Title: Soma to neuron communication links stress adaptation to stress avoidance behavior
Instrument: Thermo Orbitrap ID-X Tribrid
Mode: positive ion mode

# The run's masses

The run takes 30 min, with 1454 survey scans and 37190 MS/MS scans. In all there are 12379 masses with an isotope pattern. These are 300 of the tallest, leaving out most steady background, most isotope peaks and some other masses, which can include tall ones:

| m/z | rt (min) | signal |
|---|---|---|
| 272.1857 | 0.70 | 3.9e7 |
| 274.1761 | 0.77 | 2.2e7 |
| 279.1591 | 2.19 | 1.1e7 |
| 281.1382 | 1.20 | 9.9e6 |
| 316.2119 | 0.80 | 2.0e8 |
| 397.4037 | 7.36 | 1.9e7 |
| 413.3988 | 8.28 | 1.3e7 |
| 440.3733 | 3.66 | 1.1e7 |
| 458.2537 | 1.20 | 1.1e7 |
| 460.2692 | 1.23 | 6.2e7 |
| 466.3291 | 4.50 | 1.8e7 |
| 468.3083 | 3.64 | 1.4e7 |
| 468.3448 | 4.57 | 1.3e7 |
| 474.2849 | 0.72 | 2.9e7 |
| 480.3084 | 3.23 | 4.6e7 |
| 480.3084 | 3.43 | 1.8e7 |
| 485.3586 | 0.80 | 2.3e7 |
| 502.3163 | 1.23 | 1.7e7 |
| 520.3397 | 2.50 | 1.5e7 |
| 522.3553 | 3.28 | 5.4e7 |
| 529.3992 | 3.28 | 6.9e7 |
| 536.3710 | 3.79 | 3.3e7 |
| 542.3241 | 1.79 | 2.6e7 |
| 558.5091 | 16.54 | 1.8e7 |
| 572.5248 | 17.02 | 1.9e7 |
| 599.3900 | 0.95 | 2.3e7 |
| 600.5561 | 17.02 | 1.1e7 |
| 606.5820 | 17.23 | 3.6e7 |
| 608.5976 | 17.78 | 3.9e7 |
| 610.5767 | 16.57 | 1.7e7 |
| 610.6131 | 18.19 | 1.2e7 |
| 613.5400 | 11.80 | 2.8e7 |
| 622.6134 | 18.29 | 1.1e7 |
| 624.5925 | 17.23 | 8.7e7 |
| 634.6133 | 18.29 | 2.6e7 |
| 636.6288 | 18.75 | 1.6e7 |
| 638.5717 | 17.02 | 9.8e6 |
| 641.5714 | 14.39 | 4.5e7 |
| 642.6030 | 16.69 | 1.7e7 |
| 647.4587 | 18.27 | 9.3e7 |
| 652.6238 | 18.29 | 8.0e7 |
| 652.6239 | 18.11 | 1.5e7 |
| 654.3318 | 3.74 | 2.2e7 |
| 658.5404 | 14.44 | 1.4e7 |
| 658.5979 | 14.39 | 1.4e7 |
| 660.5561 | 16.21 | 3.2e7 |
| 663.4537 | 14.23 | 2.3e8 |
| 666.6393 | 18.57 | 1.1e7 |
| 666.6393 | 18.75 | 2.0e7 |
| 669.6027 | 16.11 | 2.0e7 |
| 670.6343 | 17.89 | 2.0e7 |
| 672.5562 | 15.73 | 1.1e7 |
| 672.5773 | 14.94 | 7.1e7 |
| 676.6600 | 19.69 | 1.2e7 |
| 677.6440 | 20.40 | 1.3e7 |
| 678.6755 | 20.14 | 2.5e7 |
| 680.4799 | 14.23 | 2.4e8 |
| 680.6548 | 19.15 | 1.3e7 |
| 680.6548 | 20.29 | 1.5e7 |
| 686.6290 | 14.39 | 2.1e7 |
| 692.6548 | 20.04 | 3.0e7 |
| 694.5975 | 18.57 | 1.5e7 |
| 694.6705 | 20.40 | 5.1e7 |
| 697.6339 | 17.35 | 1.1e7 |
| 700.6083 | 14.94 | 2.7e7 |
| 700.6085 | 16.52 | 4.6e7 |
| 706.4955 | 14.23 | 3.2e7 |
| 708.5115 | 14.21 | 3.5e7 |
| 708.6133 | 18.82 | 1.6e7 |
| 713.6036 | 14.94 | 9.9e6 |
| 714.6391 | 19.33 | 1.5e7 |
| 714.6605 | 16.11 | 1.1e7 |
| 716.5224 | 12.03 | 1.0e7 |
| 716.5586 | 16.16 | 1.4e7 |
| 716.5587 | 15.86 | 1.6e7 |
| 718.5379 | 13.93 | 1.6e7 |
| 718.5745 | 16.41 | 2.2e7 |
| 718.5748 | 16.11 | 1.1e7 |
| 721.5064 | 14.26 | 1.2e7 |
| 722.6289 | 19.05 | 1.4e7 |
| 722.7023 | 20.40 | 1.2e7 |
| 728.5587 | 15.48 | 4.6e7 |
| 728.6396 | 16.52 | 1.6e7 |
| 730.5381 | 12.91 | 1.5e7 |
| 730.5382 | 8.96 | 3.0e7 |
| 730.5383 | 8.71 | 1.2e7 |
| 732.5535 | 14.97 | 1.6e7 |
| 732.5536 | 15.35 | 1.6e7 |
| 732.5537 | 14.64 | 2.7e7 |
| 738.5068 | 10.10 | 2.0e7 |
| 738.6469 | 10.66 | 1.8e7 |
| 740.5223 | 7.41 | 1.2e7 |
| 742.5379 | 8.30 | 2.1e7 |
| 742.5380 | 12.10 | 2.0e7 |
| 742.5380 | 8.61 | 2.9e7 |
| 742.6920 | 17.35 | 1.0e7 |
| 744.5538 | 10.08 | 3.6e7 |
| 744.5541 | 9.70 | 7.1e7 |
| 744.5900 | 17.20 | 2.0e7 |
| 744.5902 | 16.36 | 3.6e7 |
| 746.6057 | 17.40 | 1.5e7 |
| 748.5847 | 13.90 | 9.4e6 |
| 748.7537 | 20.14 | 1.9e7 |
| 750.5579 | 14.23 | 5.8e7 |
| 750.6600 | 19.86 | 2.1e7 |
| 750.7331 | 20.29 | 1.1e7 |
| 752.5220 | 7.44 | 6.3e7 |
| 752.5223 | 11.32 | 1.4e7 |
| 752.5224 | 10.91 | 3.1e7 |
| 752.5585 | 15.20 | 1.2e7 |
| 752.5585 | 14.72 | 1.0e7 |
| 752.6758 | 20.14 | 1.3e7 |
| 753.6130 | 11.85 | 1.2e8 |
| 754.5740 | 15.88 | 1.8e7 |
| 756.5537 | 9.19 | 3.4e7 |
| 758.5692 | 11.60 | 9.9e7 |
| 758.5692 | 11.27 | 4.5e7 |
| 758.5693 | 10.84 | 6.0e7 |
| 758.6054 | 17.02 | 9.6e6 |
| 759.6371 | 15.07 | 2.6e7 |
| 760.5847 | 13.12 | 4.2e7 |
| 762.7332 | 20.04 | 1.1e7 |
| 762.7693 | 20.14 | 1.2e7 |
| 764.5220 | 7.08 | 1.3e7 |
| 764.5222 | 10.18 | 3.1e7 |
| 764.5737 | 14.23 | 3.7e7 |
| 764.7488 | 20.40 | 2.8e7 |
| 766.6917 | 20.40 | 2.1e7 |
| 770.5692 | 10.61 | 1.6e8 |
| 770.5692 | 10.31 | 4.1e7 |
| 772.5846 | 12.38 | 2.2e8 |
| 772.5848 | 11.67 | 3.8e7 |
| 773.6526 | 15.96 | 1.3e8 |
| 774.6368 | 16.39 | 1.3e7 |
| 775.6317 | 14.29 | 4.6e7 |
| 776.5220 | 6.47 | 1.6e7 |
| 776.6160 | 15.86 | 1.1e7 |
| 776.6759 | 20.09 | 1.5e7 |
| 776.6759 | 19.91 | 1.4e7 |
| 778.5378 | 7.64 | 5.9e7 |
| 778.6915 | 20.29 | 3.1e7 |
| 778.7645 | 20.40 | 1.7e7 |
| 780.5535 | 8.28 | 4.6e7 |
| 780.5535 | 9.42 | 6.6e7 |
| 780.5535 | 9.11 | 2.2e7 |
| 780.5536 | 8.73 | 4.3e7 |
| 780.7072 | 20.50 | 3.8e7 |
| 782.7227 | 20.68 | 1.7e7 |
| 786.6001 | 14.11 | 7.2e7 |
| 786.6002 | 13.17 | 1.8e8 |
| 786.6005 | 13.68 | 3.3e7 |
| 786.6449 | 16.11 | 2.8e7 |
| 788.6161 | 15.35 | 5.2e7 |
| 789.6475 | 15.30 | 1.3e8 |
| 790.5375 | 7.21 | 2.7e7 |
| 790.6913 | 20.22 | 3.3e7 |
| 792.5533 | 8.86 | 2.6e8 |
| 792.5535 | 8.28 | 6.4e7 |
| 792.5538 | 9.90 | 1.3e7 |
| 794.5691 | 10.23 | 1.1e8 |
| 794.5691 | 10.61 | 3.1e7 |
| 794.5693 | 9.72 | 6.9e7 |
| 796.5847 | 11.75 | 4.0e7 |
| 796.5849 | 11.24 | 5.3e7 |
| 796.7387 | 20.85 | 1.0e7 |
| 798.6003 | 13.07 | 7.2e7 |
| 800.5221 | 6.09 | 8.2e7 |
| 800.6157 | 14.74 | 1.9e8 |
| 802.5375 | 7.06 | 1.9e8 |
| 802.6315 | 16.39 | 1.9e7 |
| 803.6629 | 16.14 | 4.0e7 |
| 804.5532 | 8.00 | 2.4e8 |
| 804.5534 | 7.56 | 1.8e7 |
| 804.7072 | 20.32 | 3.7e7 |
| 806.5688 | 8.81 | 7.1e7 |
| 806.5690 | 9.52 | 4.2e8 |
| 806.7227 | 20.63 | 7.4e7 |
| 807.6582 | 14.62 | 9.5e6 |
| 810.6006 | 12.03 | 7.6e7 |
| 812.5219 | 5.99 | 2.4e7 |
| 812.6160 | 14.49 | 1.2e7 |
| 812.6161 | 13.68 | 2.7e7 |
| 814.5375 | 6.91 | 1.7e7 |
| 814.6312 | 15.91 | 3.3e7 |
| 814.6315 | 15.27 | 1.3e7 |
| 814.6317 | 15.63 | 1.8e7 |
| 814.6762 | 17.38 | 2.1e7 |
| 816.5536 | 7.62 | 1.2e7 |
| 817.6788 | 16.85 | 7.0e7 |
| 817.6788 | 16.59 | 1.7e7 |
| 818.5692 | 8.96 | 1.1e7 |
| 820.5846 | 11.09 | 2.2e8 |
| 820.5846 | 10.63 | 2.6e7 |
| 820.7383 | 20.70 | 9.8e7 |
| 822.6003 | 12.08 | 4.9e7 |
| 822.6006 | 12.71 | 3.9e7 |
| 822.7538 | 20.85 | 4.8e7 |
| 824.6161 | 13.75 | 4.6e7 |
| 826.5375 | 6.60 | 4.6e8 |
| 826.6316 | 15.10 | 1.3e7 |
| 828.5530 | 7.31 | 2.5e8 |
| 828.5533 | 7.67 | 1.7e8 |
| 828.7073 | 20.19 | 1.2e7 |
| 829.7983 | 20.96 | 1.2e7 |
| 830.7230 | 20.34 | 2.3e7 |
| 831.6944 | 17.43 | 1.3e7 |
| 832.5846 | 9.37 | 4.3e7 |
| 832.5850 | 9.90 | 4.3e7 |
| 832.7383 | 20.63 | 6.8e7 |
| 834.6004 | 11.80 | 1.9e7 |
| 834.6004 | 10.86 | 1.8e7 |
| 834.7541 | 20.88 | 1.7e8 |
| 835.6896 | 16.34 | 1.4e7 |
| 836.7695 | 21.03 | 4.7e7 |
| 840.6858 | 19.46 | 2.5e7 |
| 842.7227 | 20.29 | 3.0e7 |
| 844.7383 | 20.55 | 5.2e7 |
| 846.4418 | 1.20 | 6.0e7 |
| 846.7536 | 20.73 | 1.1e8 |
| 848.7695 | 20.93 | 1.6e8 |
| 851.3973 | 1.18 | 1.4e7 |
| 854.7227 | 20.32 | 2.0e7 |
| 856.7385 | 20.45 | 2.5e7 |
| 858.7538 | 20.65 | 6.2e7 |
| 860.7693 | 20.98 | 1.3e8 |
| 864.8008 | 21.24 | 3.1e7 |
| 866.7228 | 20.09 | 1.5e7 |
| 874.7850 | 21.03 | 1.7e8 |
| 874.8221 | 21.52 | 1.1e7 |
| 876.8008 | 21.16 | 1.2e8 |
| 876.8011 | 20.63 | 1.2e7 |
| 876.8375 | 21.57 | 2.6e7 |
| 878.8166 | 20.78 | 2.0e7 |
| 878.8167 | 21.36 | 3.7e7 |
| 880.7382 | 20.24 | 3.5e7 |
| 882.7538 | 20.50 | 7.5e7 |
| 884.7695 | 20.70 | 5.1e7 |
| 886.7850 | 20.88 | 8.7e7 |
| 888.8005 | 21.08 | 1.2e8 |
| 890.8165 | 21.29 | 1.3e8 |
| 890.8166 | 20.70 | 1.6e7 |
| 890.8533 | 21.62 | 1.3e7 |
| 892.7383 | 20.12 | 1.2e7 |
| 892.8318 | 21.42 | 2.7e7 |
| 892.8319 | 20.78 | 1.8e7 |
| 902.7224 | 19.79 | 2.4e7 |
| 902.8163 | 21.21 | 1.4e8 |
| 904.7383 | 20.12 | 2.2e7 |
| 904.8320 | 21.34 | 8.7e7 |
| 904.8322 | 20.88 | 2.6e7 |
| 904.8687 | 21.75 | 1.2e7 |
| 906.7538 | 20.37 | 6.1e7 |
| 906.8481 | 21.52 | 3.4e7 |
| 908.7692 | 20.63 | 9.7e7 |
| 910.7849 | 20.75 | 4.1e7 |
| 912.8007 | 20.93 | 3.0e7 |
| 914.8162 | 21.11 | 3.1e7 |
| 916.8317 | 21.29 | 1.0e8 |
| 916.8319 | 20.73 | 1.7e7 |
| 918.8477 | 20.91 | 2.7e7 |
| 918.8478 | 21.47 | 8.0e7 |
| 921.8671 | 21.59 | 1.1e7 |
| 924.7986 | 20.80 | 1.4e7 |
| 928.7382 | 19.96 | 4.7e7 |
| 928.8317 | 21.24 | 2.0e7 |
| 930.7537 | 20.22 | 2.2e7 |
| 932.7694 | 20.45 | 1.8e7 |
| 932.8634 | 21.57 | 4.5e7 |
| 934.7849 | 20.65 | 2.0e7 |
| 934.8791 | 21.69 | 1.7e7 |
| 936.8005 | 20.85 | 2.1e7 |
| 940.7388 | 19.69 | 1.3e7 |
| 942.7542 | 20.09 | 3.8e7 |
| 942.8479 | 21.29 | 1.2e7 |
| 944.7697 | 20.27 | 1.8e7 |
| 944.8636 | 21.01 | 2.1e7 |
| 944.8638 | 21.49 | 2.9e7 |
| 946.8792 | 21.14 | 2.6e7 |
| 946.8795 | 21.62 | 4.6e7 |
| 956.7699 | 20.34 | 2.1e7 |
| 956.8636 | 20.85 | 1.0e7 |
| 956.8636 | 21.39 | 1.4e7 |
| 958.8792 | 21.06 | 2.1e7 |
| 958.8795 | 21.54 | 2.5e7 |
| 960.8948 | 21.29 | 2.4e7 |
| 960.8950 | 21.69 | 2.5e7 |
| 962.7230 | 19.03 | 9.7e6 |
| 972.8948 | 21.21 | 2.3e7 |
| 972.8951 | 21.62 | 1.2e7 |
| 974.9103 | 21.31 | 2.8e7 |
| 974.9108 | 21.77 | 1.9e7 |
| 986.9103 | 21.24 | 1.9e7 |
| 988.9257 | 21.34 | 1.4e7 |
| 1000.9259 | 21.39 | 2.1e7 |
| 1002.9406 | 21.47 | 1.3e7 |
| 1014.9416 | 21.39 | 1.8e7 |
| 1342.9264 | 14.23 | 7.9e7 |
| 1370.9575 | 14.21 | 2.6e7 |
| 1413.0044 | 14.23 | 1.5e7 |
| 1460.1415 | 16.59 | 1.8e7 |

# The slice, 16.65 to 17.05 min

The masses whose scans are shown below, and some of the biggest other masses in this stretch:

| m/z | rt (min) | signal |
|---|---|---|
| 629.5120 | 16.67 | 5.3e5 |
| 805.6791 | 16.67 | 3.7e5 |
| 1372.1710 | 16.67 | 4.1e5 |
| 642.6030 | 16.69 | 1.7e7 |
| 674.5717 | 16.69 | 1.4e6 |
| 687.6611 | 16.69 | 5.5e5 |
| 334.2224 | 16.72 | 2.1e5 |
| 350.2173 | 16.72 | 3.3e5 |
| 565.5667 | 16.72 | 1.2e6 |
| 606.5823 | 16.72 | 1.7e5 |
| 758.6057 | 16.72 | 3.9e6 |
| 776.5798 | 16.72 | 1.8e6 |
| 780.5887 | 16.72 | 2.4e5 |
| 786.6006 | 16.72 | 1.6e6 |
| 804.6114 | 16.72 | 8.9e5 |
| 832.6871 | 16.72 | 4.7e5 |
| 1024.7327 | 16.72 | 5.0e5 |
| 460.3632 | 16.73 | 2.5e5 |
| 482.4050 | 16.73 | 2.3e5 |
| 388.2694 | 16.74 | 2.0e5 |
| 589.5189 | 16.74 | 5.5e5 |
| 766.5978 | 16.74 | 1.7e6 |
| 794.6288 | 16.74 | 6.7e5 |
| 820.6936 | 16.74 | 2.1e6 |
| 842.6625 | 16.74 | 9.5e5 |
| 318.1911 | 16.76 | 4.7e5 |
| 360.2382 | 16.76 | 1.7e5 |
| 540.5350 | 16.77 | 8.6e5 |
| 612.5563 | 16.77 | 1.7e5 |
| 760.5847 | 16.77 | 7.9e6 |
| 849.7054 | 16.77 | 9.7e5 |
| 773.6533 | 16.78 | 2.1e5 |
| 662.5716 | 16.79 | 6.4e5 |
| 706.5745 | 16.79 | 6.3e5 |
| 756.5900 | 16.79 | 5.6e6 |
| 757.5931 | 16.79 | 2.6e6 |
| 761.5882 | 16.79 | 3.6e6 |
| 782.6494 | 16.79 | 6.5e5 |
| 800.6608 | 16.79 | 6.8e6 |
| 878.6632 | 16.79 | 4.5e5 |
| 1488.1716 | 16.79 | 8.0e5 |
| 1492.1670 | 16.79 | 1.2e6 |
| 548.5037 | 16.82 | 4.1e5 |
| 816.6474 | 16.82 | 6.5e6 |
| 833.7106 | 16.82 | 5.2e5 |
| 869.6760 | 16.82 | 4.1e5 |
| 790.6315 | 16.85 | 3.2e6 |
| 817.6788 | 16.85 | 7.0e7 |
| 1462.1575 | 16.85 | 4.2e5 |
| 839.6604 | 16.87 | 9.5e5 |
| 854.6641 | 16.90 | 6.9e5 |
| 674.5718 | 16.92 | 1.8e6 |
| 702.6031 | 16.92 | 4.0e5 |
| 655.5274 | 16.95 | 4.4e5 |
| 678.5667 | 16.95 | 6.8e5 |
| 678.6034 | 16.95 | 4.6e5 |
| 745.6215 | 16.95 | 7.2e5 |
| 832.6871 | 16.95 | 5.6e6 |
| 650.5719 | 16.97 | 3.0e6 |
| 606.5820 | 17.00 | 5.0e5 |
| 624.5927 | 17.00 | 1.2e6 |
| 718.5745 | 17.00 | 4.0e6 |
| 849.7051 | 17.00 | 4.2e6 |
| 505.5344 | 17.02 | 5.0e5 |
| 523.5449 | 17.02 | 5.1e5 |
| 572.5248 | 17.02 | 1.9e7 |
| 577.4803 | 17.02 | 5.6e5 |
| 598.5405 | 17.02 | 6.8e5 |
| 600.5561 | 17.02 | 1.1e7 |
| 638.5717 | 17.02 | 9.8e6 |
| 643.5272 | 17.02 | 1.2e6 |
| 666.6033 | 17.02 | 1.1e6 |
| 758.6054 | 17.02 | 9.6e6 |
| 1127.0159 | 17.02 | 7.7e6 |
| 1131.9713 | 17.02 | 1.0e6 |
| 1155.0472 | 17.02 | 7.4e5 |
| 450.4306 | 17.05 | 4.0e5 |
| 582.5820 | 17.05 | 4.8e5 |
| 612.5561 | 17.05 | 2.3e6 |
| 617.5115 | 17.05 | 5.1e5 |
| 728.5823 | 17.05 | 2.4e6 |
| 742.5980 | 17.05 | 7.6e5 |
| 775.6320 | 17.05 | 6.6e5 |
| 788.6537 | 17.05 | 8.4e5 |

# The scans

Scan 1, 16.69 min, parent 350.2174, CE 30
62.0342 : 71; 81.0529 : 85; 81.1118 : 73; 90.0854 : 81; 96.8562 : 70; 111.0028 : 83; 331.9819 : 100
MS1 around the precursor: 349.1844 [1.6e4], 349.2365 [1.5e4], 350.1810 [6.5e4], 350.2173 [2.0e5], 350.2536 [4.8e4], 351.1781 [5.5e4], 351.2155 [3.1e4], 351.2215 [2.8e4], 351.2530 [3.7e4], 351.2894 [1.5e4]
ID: Tentative composition C16H32NO7+. This ion alone may not settle the call. Much of the strong signal is not assigned to this ion.

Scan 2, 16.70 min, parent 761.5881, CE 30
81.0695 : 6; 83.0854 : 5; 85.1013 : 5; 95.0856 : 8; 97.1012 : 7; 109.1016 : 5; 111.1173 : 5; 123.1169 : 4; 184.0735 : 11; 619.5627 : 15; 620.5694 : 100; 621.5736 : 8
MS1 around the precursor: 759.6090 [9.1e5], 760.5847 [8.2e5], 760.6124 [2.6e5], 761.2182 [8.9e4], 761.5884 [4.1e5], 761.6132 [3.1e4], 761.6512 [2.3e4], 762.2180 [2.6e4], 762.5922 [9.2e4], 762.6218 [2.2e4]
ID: Composition C42H83NO8P+; not identified further. What was isolated is the M+1 isotope of that ion.

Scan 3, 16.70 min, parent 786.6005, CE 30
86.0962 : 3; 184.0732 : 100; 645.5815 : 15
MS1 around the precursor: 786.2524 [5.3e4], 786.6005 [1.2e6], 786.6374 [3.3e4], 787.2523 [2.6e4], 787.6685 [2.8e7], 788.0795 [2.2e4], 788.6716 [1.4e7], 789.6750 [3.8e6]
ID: Composition C44H85NO8P+; not identified further. Confidence 1.00. Likely class: Glycerophospholipids.
Peaks: 184.0732 C5H15NO4P+; 645.5815 C42H77O4+

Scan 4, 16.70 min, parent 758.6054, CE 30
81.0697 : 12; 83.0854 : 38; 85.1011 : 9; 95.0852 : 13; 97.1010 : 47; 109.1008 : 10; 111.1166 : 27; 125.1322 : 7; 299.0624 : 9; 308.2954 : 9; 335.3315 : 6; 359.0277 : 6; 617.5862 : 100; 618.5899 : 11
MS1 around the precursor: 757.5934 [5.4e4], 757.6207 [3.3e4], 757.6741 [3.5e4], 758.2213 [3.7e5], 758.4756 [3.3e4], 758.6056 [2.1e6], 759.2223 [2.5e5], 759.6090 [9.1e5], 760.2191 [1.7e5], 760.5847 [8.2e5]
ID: Composition C43H85NO7P+; not identified further. Confidence 0.98. Likely class: Glycerophospholipids.
Peaks: 81.0697 C6H9+; 83.0854 C6H11+; 85.1011 C6H13+; 95.0852 C7H11+; 97.1010 C7H13+; 109.1008 C8H13+; 111.1166 C8H15+; 125.1322 C9H17+; 617.5862 C41H77O3+

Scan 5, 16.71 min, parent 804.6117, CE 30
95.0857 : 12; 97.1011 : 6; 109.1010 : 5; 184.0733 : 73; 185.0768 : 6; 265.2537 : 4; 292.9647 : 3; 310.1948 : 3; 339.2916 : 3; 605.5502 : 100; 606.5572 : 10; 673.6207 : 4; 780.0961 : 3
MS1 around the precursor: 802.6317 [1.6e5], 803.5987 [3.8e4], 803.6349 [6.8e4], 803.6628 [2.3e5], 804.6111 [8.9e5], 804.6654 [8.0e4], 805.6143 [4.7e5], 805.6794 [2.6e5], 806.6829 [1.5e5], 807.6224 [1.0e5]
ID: Tentative composition C44H87NO9P+. Confidence 0.53.
Peaks: 95.0857 C7H11+; 97.1011 C7H13+; 109.1010 C8H13+; 184.0733 C5H15NO4P+; 605.5502 C39H73O4+; 606.5572 C35H77NO4P+

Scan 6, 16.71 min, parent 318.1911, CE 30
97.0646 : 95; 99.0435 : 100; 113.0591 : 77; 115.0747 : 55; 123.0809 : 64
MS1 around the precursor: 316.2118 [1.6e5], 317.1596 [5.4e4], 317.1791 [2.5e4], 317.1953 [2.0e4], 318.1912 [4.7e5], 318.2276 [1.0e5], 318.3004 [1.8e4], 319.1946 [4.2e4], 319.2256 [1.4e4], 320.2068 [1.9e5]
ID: Composition C15H28NO6+; not identified further. Confidence 0.94.
Peaks: 97.0646 C6H9O+; 99.0435 C5H7O2+; 113.0591 C6H9O2+; 115.0747 C6H11O2+; 123.0809 C8H11O+

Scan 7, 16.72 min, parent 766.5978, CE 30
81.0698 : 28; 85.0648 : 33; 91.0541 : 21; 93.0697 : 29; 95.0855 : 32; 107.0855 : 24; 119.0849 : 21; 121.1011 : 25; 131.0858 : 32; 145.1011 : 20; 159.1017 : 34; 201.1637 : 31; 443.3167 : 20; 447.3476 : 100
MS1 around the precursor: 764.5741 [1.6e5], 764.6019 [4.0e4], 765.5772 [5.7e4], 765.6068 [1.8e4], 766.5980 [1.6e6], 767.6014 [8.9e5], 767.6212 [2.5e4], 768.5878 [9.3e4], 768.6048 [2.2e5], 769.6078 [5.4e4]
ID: Composition C48H80NO6+; not identified further. Confidence 0.99. Likely class: Glycerolipids.
Peaks: 81.0698 C6H9+; 85.0648 C5H9O+; 91.0541 C7H7+; 93.0697 C7H9+; 95.0855 C7H11+; 107.0855 C8H11+; 119.0849 C9H11+; 121.1011 C9H13+; 131.0858 C10H11+; 145.1011 C11H13+; 159.1017 C8H15O3+; 201.1637 C15H21+; 447.3476 C31H45NO+•

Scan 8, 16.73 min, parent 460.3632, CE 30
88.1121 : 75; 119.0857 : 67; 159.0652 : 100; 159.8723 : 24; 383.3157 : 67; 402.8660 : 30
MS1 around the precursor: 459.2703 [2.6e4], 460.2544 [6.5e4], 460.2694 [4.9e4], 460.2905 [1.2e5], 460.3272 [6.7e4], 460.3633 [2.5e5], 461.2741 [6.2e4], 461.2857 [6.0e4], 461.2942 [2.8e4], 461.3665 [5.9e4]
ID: Composition C25H50NO6+; not identified further. Confidence 0.96.
Peaks: 119.0857 C9H11+; 159.0652 C7H11O4+; 383.3157 C23H43O4+ (loss of C2H7NO2)

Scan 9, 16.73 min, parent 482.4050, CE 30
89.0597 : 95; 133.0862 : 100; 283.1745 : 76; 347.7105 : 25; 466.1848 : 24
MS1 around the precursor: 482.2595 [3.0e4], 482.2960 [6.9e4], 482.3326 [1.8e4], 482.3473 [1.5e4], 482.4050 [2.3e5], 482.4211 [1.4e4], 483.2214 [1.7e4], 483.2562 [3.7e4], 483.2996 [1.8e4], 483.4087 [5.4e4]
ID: C25H56NO7+; most likely C25H52O7 as [M+NH4]+. No structure assigned. This scan alone may not settle the call. Confidence 0.87.
Peaks: 283.1745 C12H27O7+
Chance of each structure for C25H52O7 [M+NH4]+: CCCCCCCCCCCCCOCCOCCOCCOCCOCCOCCO (0.25); CCCCCCCCCCCC(C)OCCOCCOCCOCCOCCOCCO (in silico) (0.05); none of these (0.70)

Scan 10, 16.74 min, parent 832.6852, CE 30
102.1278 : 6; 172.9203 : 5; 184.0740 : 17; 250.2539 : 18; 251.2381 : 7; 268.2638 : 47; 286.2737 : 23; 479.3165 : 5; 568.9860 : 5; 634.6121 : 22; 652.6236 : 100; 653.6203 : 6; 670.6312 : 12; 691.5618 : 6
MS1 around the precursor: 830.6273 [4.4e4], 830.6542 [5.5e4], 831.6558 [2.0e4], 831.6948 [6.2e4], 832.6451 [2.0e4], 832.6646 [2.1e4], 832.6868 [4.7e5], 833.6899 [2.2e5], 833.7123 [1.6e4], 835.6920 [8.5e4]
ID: C47H94NO10+; most likely C47H93NO10 as [M+H]+. No structure assigned. Confidence 0.98. Likely class: Sphingolipids.
Peaks: 102.1278 C6H16N+; 268.2638 C17H34NO+; 286.2737 C17H36NO2+; 634.6121 C41H80NO3+; 652.6236 C41H82NO4+; 653.6203 C45H81O2+; 670.6312 C41H84NO5+

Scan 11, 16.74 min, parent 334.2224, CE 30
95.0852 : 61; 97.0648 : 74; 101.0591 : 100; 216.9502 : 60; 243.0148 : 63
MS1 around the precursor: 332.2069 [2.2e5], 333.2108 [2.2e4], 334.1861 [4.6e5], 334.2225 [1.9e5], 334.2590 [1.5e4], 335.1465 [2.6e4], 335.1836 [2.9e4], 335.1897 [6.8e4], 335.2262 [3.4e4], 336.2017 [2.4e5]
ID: Composition C16H32NO6+; not identified further. Confidence 0.91.
Peaks: 95.0852 C7H11+; 97.0648 C6H9O+; 101.0591 C5H9O2+

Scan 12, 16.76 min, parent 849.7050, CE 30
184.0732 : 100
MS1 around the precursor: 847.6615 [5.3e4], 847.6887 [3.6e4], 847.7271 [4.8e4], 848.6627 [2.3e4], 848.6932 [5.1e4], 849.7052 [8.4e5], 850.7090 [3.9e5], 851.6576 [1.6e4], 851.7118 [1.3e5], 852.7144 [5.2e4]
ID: Composition C47H98N2O8P+; not identified further. Confidence 0.95.
Peaks: 184.0732 C5H15NO4P+

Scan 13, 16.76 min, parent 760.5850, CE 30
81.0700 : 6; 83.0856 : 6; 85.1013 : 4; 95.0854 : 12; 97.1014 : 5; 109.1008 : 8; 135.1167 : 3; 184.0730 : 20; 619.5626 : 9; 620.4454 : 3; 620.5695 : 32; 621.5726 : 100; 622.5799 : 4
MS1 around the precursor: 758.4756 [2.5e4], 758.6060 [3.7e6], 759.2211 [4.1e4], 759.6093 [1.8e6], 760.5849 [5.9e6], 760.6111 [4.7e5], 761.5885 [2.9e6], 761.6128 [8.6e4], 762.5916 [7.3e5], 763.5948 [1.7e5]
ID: Composition C42H83NO8P+; not identified further. Confidence 0.92. Likely class: Glycerophospholipids.
Peaks: 81.0700 C6H9+; 83.0856 C6H11+; 95.0854 C7H11+; 97.1014 C7H13+; 109.1008 C8H13+; 184.0730 C5H15NO4P+

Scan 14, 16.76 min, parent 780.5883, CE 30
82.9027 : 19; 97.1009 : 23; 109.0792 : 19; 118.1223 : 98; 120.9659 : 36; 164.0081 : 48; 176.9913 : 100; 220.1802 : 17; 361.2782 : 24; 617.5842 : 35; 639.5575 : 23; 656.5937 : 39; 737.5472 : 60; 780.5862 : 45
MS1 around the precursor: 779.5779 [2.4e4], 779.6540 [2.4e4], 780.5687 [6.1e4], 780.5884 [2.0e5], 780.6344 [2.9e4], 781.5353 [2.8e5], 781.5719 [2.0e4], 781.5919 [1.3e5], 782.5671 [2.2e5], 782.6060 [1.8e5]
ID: Likely the lipid PE O-38:2 (C43H84NO7P, [M+Na]+). This ion alone may not settle the call. Confidence 0.89.
Peaks: 97.1009 C7H13+; 118.1223 C6H16NO+; 164.0081 C2H8NNaO4P+; 176.9913 C3H7NaO5P+; 656.5937 C41H79NNaO3+; 780.5862 precursor

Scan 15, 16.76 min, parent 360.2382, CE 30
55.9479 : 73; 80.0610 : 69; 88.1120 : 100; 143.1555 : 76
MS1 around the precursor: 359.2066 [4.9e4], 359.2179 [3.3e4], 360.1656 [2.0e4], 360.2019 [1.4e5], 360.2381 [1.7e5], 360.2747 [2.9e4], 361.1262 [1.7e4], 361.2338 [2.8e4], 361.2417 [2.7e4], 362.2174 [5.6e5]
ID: Tentative composition C18H34NO6+. This scan alone may not settle the call. Confidence 0.86. The spectrum may be mixed.
Peaks: 88.1120 C5H14N+

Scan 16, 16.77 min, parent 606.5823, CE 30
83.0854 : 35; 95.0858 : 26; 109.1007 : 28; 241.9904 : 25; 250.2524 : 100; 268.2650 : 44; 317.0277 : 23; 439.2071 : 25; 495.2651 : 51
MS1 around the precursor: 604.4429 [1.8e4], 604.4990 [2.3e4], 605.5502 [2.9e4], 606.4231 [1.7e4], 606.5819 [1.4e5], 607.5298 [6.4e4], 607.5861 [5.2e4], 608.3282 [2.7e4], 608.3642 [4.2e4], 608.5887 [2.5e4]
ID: Likely the lipid Cer 39:2;O2 (C39H75NO3, [M+H]+). Confidence 0.74.
Peaks: 83.0854 C6H11+; 95.0858 C7H11+; 109.1007 C8H13+; 250.2524 C17H32N+

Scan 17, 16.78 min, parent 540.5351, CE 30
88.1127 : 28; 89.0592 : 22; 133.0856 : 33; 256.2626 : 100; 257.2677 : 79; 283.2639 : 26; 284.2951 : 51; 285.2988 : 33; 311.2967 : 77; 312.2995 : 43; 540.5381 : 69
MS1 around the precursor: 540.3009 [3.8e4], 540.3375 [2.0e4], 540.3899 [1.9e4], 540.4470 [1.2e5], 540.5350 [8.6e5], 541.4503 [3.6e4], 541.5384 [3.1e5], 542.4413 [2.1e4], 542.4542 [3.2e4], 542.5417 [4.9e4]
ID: By mass alone: 133.0856 C6H13O3+, 89.0592 C4H9O2+. Commonly read as 133.0856 (polyethylene glycol unit), 89.0592 (polyethylene glycol unit), though other structures fit. Formula: undetermined. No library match.

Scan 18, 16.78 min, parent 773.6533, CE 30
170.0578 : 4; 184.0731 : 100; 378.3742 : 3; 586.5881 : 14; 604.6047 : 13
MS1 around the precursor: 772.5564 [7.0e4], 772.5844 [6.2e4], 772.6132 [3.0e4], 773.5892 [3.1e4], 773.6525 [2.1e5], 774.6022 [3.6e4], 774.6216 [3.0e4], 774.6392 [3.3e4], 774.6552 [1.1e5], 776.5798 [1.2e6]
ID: Fragments are those of a sphingomyelin. Mass fits SM 39:1;O2, C44H89N2O6P, as [M+H]+.
Peaks: 170.0578 C4H13NO4P+; 184.0731 C5H15NO4P+

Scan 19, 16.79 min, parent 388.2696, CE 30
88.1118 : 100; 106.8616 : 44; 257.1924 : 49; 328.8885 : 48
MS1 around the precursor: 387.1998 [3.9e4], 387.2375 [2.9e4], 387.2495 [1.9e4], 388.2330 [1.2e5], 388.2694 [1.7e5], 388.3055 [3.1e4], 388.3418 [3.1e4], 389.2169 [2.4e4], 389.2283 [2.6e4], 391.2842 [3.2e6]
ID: Tentative composition C20H38NO6+. This ion alone may not settle the call. The spectrum may be mixed.

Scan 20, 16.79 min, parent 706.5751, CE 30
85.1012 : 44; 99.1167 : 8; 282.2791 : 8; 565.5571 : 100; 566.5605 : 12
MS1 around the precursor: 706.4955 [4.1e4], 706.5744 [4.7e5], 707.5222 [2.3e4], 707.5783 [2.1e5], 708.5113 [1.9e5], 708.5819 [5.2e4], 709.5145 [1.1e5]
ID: Composition C39H81NO7P+; not identified further.

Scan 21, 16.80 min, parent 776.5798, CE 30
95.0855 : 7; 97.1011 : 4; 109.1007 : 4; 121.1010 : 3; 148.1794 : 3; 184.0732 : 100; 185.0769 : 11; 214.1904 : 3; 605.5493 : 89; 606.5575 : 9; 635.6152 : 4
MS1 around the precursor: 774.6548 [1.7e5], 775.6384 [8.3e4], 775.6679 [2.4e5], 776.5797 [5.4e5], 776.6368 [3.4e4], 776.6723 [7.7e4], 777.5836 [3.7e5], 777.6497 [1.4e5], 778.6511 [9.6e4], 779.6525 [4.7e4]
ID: Lipid PS O-36:1 (C42H82NO9P, [M+H]+); chains and positions are not fixed. Confidence 0.96.
Peaks: 95.0855 C7H11+; 109.1007 C8H13+; 184.0732 C5H15NO4P+; 605.5493 C39H73O4+; 606.5575 C35H77NO4P+

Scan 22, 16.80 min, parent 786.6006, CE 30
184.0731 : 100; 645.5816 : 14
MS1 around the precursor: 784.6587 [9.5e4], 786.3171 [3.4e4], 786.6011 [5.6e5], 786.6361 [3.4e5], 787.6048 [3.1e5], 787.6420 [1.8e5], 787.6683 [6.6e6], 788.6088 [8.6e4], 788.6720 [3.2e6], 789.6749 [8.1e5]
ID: Composition C44H85NO8P+; not identified further. Confidence 1.00.
Peaks: 184.0731 C5H15NO4P+; 645.5816 C42H77O4+

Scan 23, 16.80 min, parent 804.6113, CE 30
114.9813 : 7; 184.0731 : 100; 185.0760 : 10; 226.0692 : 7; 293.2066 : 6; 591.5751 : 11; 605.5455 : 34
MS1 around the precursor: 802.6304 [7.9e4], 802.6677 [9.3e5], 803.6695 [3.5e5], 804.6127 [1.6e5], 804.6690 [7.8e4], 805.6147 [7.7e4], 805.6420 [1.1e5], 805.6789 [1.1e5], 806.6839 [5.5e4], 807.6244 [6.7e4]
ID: Tentative composition C44H87NO9P+. Confidence 0.59.
Peaks: 184.0731 C5H15NO4P+

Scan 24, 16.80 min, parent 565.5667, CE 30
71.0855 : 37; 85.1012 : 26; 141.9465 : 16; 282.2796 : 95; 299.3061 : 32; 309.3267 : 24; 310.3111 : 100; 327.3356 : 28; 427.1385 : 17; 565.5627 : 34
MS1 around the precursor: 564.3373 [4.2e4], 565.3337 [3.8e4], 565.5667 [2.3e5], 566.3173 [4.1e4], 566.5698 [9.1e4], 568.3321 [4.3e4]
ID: Composition C36H73N2O2+; not identified further. Confidence 1.00.
Peaks: 71.0855 C5H11+; 85.1012 C6H13+; 282.2796 C18H36NO+; 299.3061 C18H39N2O+; 309.3267 C20H41N2+; 327.3356 C20H43N2O+; 565.5627 precursor

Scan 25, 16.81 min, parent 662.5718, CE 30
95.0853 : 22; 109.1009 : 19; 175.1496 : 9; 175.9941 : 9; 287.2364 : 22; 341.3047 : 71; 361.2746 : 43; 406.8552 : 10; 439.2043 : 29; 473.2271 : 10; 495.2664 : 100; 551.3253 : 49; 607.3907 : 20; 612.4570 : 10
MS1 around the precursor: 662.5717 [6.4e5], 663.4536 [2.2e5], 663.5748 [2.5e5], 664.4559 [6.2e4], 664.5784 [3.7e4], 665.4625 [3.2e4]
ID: Composition C41H76NO5+; not identified further. Much of the strong signal is not assigned to this ion.

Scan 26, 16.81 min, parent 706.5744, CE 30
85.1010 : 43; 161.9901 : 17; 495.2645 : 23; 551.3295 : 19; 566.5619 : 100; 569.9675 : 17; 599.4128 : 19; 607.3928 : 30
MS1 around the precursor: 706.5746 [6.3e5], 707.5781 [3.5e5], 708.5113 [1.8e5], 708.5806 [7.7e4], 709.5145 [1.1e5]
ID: Composition C39H81NO7P+; not identified further. Confidence 0.94. Likely class: Glycerophospholipids. This scan alone may not settle the call.
Peaks: 85.1010 C6H13+

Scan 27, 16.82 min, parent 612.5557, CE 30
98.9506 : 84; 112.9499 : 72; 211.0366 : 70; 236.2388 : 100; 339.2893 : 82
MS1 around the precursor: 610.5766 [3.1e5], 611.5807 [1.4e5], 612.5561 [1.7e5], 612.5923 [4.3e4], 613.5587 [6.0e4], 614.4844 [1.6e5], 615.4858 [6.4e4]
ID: Tentative composition C37H74NO5+. Much of the strong signal is not assigned to this ion.

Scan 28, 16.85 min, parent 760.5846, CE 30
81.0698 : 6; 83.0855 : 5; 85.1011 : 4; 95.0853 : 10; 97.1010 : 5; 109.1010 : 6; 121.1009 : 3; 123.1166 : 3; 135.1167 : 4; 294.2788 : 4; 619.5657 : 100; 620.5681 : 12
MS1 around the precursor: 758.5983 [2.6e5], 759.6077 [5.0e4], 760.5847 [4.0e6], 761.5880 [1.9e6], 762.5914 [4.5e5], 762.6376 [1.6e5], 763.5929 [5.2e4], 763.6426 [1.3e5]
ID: Fragments are those of a phosphatidylethanolamine. Mass fits PE 37:1, C42H82NO8P, as [M+H]+.
Peaks: 81.0698 C6H9+; 83.0855 C6H11+; 95.0853 C7H11+; 97.1010 C7H13+; 109.1010 C8H13+; 619.5657 C40H75O4+

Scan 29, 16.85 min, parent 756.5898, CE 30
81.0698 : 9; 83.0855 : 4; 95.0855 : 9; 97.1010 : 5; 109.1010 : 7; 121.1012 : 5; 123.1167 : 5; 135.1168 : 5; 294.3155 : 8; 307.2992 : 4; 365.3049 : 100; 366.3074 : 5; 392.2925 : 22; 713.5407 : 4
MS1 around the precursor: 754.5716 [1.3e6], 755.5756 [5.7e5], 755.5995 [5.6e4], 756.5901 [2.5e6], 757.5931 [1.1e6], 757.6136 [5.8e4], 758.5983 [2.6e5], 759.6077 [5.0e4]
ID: Composition C43H83NO7P+; not identified further. Confidence 1.00. Likely class: Glycerophospholipids.
Peaks: 81.0698 C6H9+; 83.0855 C6H11+; 95.0855 C7H11+; 97.1010 C7H13+; 109.1010 C8H13+; 121.1012 C9H13+; 123.1167 C9H15+; 135.1168 C10H15+; 294.3155 C20H40N+; 307.2992 C21H39O+; 365.3049 C23H41O3+; 392.2925 C20H43NO4P+

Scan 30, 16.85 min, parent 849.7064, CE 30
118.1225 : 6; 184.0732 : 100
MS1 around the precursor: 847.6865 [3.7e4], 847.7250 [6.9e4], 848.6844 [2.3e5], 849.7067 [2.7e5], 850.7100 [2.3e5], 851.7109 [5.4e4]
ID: Composition C47H98N2O8P+; not identified further. This scan alone may not settle the call. Confidence 0.93.
Peaks: 118.1225 C6H16NO+; 184.0732 C5H15NO4P+

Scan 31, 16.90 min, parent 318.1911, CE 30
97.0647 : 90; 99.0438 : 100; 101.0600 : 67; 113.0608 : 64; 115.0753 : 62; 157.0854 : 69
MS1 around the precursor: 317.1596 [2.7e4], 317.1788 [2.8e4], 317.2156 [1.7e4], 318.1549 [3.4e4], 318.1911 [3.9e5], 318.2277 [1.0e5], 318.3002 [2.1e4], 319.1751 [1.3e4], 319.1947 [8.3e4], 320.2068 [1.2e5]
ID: C15H28NO6+; most likely C15H24O6 as [M+NH4]+. No structure assigned. Confidence 0.91.
Peaks: 97.0647 C6H9O+; 99.0438 C5H7O2+; 101.0600 C5H9O2+; 115.0753 C6H11O2+; 157.0854 C8H13O3+

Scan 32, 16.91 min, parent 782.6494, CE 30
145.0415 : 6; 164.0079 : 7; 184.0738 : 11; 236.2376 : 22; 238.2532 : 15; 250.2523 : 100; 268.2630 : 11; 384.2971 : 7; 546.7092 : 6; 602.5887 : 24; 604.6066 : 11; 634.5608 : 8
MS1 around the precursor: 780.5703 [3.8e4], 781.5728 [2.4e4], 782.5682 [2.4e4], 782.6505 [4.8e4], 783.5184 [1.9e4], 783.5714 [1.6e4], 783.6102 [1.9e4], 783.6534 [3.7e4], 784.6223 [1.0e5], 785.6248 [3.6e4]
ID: C46H88NO8+; most likely C46H87NO8 as [M+H]+. No structure assigned. Confidence 0.96.
Peaks: 236.2376 C16H30N+; 238.2532 C16H32N+; 250.2523 C17H32N+; 268.2630 C17H34NO+; 634.5608 C36H76NO7+

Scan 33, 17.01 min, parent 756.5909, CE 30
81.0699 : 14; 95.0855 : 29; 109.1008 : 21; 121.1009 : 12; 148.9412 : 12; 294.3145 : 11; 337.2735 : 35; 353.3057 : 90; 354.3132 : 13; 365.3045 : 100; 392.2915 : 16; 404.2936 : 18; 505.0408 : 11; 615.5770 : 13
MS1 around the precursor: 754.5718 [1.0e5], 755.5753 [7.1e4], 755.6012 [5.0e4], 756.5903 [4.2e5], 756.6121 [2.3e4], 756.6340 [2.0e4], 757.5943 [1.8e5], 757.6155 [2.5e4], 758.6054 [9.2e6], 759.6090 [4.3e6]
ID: C43H83NO7P+; most likely C43H82NO7P as [M+H]+. No structure assigned. Confidence 0.93.
Peaks: 81.0699 C6H9+; 95.0855 C7H11+; 109.1008 C8H13+; 121.1009 C9H13+; 294.3145 C20H40N+; 337.2735 C21H37O3+; 365.3045 C23H41O3+; 392.2915 C20H43NO4P+; 404.2936 C28H38NO+

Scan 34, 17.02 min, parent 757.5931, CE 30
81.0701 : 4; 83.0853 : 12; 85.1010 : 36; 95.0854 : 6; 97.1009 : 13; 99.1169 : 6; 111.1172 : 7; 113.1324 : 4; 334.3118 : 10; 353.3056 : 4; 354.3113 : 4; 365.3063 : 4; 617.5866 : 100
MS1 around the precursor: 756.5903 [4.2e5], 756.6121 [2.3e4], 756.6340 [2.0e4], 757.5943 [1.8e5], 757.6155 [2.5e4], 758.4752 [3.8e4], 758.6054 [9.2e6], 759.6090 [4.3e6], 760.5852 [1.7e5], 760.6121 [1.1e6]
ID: Tentative composition C43H83NO7P+. What was isolated is the M+1 isotope of that ion. Confidence 0.86.

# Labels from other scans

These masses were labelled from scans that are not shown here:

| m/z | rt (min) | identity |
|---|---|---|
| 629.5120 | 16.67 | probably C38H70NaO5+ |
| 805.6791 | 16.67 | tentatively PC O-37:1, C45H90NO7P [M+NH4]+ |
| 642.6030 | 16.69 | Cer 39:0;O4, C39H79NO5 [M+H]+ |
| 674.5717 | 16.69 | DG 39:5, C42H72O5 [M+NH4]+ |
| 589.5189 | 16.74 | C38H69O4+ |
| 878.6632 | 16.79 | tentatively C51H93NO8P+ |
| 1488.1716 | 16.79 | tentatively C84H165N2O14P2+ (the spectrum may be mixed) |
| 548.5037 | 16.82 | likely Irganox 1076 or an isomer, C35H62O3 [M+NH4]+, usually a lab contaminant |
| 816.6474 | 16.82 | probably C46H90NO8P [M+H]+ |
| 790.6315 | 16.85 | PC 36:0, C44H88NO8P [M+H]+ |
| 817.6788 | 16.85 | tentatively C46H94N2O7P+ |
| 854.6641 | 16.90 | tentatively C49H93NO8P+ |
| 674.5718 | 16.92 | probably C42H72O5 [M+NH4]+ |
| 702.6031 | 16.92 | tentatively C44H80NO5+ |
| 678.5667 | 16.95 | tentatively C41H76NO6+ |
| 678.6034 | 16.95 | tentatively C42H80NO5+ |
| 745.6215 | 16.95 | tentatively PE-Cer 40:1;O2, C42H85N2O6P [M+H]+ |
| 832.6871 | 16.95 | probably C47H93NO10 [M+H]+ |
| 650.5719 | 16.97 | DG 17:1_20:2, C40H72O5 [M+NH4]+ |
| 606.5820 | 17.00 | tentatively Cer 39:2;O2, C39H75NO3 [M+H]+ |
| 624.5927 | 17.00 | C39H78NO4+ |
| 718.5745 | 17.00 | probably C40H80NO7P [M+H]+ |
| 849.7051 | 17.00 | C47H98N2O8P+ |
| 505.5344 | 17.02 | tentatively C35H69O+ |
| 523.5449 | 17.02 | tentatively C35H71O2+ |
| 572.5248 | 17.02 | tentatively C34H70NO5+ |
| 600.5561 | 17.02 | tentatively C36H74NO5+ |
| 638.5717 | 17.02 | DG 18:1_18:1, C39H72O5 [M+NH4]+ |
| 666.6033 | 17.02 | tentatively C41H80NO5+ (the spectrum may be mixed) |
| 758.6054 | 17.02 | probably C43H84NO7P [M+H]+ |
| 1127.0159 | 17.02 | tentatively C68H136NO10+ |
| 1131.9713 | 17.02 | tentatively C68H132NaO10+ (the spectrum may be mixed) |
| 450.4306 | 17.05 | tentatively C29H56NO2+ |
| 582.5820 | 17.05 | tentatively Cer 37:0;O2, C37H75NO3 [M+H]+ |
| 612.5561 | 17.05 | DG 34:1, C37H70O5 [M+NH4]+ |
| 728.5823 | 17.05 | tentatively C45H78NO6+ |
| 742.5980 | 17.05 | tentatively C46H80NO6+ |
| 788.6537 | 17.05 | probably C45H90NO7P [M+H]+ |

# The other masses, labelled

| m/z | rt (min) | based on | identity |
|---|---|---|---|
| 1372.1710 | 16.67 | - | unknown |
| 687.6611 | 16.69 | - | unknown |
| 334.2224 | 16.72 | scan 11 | C16H32NO6+ |
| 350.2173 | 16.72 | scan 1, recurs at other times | tentatively C16H32NO7+ (the spectrum may be mixed) (perhaps background, or a peak's tail) |
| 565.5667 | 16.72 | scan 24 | C36H73N2O2+ |
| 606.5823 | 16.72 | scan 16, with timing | likely Cer 39:2;O2, C39H75NO3 [M+H]+, though it may just be [M+H-2H2O]+ of the molecule that gives 642.6030 (Cer 39:0;O4) |
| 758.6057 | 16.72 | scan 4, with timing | probably [M+H]+ of the molecule that gives 780.5887 (likely PE O-38:2) |
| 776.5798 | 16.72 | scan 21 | PS O-36:1, C42H82NO9P [M+H]+ |
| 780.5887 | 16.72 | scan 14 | likely PE O-38:2, C43H84NO7P [M+Na]+ |
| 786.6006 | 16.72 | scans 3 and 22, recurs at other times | C44H85NO8P+ (perhaps background, or a peak's tail) |
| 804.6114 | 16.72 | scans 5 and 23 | tentatively C44H87NO9P+ |
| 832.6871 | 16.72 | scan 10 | probably C47H93NO10 [M+H]+ |
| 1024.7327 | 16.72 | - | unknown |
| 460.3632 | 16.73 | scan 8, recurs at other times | C25H50NO6+ (perhaps background, or a peak's tail) |
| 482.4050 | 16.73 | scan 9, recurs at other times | probably C25H52O7 [M+NH4]+ (perhaps background, or a peak's tail) |
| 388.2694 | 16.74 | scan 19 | tentatively C20H38NO6+ (the spectrum may be mixed) |
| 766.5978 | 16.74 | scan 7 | C48H80NO6+ |
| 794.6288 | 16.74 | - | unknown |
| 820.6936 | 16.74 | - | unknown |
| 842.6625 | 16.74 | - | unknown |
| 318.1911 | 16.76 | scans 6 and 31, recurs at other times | probably C15H24O6 [M+NH4]+ (perhaps background, or a peak's tail) |
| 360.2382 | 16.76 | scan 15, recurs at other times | tentatively C18H34NO6+ (the spectrum may be mixed) (perhaps background, or a peak's tail) |
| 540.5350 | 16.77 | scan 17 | unknown |
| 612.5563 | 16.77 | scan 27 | tentatively C37H74NO5+ (the spectrum may be mixed) |
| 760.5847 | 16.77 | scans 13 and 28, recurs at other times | PE 37:1, C42H82NO8P [M+H]+ (perhaps background, or a peak's tail) |
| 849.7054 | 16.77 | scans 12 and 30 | C47H98N2O8P+ |
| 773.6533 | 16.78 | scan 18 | SM 39:1;O2, C44H89N2O6P [M+H]+ |
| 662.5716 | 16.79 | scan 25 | probably C41H76NO5+ (the spectrum may be mixed) |
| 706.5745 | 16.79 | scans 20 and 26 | probably C39H81NO7P+ |
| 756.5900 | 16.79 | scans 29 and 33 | probably C43H82NO7P [M+H]+ |
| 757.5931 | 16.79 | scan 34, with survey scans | probably an isotope peak of 756.5900 |
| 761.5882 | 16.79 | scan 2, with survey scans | probably an isotope peak of 760.5847 |
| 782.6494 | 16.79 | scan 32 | probably C46H87NO8 [M+H]+ |
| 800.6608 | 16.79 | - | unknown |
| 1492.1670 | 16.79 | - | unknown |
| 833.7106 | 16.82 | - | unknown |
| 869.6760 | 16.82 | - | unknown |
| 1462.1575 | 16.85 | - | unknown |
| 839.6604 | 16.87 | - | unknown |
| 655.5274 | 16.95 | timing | probably [M+Na]+ of the molecule that gives 650.5719 (DG 17:1_20:2) |
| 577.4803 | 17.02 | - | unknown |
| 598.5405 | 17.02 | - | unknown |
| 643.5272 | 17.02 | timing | probably [M+Na]+ of the molecule that gives 638.5717 (DG 18:1_18:1) |
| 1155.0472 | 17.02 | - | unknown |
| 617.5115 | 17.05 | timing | probably [M+Na]+ of the molecule that gives 612.5561 (DG 34:1) |
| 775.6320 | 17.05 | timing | probably [M+NH4]+ of the molecule that gives 758.6054 (C43H84NO7P) |

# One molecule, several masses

- At 16.72 min, 2 masses probably come from one molecule, likely PE O-38:2 (C43H84NO7P): 780.5887 [M+Na]+ and 758.6057 [M+H]+.
- At 16.97 min, 2 masses probably come from one molecule, DG 17:1_20:2 (C40H72O5): 650.5719 [M+NH4]+ and 655.5274 [M+Na]+.
- At 17.02 min, 2 masses probably come from one molecule, DG 18:1_18:1 (C39H72O5): 638.5717 [M+NH4]+ and 643.5272 [M+Na]+.
- At 17.02 min, 2 masses probably come from one molecule, C43H84NO7P: 758.6054 [M+H]+ and 775.6320 [M+NH4]+.
- At 17.05 min, 2 masses probably come from one molecule, DG 34:1 (C37H70O5): 612.5561 [M+NH4]+ and 617.5115 [M+Na]+.